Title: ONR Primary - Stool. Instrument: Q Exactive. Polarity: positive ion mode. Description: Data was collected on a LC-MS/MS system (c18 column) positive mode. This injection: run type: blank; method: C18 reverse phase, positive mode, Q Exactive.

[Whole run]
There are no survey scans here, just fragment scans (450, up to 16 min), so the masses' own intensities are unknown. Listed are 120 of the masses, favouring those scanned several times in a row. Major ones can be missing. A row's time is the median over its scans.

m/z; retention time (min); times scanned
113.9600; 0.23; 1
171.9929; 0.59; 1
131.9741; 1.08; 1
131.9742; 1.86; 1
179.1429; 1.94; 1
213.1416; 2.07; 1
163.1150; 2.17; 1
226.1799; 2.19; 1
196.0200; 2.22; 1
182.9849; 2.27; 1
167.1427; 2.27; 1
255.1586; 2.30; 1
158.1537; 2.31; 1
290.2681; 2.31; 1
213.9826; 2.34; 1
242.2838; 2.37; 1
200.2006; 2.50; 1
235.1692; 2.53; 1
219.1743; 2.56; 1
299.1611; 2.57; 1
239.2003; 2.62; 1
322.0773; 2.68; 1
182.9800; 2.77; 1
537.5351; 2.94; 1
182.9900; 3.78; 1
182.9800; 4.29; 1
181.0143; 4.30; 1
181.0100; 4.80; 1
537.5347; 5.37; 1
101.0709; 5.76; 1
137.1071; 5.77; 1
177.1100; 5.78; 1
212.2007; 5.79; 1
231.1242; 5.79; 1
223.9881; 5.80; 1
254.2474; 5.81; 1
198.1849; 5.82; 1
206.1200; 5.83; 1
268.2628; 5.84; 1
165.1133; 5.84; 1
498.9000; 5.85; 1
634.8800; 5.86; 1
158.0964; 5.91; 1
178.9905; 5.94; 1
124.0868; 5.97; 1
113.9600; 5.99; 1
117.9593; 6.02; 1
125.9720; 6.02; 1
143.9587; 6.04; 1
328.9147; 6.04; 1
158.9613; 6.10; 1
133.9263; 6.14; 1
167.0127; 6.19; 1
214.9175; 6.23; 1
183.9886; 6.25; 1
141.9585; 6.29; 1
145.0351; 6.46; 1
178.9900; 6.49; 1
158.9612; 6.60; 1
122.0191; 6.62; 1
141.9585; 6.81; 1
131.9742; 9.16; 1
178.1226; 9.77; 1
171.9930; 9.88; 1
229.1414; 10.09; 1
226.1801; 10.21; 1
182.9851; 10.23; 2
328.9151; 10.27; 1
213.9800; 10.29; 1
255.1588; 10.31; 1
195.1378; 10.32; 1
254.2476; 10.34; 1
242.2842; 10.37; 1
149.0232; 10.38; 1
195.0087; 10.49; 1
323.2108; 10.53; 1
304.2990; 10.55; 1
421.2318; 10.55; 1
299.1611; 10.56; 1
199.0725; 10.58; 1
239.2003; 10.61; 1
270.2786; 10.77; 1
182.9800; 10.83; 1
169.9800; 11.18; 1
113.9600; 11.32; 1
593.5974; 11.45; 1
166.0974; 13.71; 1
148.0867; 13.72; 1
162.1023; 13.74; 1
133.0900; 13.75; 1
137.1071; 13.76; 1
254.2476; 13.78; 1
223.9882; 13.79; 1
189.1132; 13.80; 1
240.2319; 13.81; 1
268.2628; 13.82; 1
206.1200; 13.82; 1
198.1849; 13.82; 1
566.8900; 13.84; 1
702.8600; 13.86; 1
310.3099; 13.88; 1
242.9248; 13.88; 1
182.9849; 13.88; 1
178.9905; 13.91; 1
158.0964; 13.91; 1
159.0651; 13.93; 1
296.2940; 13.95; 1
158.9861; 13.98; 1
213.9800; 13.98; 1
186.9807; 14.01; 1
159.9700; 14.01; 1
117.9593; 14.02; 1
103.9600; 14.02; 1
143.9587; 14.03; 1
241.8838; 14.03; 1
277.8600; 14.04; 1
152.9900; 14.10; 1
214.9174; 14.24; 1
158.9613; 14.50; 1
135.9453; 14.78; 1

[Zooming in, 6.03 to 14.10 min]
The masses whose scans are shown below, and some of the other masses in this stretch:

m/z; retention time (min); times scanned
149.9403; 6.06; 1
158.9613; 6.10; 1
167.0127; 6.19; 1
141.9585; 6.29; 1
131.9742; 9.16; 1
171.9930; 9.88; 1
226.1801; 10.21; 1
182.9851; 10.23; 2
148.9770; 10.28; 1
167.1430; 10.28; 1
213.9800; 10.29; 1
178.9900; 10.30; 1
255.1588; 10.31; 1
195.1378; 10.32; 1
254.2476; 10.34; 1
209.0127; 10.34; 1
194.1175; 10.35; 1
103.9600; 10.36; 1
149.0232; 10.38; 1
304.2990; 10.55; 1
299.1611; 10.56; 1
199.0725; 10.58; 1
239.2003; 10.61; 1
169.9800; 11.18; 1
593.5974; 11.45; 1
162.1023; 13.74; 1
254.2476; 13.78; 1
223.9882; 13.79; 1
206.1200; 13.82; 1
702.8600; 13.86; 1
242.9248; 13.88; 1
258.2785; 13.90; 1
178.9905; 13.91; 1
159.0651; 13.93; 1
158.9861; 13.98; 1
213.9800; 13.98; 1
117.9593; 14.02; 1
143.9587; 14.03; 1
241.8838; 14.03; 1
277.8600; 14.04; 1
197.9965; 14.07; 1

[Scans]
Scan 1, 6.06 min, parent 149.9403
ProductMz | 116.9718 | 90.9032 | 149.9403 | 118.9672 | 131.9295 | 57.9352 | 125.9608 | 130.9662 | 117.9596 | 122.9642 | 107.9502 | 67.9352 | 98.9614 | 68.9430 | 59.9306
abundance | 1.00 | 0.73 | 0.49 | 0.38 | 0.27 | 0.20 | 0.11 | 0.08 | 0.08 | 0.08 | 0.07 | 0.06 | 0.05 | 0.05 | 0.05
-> Reads as inorganic or metal-containing ion. (p = 0.80)

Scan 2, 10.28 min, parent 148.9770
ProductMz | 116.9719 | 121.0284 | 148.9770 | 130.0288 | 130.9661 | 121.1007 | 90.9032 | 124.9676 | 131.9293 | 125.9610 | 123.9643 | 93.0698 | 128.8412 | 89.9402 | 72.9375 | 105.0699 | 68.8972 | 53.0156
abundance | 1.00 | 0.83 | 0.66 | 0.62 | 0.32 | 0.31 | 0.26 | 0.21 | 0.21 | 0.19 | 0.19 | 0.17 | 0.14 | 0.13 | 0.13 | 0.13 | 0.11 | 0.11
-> Best ion formula, uncertain: C3H4ClFNaO2+. This spectrum alone may not be enough to confirm it.

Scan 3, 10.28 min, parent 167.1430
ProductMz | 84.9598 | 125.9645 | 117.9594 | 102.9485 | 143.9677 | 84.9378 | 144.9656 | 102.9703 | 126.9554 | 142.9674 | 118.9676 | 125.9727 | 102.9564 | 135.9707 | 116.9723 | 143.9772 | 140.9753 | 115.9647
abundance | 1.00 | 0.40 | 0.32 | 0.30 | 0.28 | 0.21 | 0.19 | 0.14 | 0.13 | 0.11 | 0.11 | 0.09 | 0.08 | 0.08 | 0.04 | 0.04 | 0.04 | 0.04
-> Reads as inorganic or metal-containing ion. (p = 0.80)

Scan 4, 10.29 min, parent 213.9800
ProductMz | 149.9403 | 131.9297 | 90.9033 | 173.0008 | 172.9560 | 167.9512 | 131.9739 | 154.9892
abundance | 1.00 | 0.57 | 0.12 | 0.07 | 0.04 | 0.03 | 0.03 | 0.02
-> Reads as inorganic or metal-containing ion. (p = 0.80)

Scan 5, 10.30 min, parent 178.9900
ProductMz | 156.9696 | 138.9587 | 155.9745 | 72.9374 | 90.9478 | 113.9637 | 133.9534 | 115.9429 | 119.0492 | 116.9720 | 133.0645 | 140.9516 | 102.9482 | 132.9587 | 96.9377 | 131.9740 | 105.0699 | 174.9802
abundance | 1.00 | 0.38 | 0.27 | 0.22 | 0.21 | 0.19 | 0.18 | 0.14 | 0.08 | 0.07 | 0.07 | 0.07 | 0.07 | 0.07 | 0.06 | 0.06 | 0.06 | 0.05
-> Reads as inorganic or metal-containing ion. (p = 0.80)

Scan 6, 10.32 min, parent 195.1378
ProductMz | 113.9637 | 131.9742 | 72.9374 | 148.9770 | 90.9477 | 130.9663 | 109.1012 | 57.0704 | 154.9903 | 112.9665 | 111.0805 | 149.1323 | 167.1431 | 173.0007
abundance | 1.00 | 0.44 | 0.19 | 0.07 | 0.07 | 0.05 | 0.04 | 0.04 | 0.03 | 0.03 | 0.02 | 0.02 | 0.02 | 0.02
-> Likely formula C12H18O2 ([M+H]+, ion C12H19O2+). Some main peaks are unassigned, so the spectrum may be mixed.

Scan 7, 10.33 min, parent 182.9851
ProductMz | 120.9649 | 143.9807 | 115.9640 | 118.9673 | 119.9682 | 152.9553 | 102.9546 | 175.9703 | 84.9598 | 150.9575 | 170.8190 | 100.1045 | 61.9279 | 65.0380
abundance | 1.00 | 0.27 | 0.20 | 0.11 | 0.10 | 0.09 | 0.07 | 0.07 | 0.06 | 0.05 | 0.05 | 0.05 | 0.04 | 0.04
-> Reads as inorganic or metal-containing ion. (p = 0.80)

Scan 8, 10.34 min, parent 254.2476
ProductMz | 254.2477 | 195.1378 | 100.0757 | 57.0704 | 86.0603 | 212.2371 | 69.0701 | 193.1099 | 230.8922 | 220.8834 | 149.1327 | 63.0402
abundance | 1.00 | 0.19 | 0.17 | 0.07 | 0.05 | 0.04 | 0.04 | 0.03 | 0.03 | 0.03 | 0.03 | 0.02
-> Best ion formula, uncertain: C16H32NO+. This scan alone may not settle the call. (p = 0.79).
Fragment ions: 254.2477 C16H32NO+ (precursor) | 212.2371 C14H30N+ (loss of C2H2O) | 100.0757 C5H10NO+ | 86.0603 C4H8NO+ | 69.0701 C5H9+ | 57.0704 C4H9+

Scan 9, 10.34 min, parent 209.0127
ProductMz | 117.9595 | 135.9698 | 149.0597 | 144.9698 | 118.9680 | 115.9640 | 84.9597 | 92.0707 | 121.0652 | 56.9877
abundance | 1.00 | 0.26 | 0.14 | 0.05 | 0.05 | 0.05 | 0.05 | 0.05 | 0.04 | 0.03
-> Reads as inorganic or metal-containing ion. (p = 0.80)

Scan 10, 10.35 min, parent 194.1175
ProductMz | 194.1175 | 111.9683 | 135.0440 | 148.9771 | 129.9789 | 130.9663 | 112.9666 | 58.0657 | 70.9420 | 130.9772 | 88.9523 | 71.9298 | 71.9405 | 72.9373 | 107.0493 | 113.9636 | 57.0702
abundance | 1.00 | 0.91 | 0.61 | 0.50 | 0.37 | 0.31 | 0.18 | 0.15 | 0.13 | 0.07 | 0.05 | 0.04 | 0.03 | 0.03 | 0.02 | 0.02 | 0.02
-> Likely formula C11H16NO2 ([M]+, ion C11H16NO2+). Some main peaks are unassigned, so the spectrum may be mixed.

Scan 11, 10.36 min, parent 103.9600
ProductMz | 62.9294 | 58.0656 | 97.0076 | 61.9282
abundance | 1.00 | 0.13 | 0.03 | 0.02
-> Reads as inorganic or metal-containing ion. (p = 0.80)

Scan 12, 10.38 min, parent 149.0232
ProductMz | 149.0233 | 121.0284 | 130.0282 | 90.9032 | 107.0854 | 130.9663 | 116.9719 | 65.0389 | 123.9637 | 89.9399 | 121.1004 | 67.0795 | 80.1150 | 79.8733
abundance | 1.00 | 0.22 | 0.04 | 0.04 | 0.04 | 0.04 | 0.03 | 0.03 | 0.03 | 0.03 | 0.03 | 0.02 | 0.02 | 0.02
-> Composition C8H5O3+; not identified further.

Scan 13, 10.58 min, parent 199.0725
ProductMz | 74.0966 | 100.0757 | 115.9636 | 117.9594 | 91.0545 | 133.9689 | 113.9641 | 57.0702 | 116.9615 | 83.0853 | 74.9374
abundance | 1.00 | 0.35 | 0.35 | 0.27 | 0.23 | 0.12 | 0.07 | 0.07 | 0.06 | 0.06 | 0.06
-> Best ion formula, uncertain: C11H12NaO2+. Another ion of the same compound would help confirm this. Some main peaks are unassigned, so the spectrum may be mixed.

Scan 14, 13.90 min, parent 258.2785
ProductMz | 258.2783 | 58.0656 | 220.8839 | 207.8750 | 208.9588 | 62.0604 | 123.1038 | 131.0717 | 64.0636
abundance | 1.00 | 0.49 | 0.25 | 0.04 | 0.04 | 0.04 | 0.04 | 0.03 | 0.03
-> Best ion formula, uncertain: C16H36NO+. (p = 0.83).
Fragment ions: 258.2783 C16H36NO+ (precursor) | 62.0604 C2H8NO+ | 58.0656 C3H8N+

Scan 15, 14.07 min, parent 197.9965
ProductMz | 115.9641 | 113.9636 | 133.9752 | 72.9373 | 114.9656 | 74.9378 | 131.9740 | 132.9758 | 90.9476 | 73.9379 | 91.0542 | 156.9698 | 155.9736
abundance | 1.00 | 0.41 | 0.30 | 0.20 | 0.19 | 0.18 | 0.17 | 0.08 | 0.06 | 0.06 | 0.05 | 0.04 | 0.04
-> Reads as inorganic or metal-containing ion. (p = 0.80)

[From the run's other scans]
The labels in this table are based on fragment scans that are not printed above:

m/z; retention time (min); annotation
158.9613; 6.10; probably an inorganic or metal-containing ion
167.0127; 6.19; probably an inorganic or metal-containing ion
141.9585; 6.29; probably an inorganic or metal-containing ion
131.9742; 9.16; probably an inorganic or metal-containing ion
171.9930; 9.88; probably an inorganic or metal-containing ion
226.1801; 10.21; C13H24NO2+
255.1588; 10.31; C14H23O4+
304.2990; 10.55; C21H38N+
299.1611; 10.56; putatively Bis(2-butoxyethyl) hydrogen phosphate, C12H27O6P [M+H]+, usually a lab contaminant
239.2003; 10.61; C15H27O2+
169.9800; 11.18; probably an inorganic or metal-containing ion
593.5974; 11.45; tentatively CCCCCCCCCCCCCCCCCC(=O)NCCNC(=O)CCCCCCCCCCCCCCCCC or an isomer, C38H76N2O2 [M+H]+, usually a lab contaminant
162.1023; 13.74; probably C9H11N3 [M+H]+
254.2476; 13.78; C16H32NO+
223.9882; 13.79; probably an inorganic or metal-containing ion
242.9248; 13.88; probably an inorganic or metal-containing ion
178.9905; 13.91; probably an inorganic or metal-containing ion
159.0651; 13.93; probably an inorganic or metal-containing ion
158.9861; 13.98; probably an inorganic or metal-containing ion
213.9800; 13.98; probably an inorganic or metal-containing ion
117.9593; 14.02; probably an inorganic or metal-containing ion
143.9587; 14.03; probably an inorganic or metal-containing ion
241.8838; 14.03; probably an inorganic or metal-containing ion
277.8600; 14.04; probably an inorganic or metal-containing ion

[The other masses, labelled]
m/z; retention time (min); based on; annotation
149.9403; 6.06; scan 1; probably an inorganic or metal-containing ion
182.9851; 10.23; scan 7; probably an inorganic or metal-containing ion
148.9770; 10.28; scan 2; tentatively C3H4ClFNaO2+
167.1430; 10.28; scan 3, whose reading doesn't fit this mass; no label
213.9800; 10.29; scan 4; probably an inorganic or metal-containing ion
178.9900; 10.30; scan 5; probably an inorganic or metal-containing ion
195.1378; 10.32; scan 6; probably C12H18O2 [M+H]+ (the spectrum may be mixed)
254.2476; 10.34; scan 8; tentatively C16H32NO+
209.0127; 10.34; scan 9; probably an inorganic or metal-containing ion
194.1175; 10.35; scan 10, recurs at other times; probably C11H16NO2 [M]+ (the spectrum may be mixed) (perhaps background, or a peak's tail)
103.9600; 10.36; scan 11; probably an inorganic or metal-containing ion
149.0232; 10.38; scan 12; probably C8H5O3+
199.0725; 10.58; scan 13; tentatively C11H12NaO2+ (the spectrum may be mixed)
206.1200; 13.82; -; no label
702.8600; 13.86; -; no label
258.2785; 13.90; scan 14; tentatively C16H36NO+
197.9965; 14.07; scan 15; probably an inorganic or metal-containing ion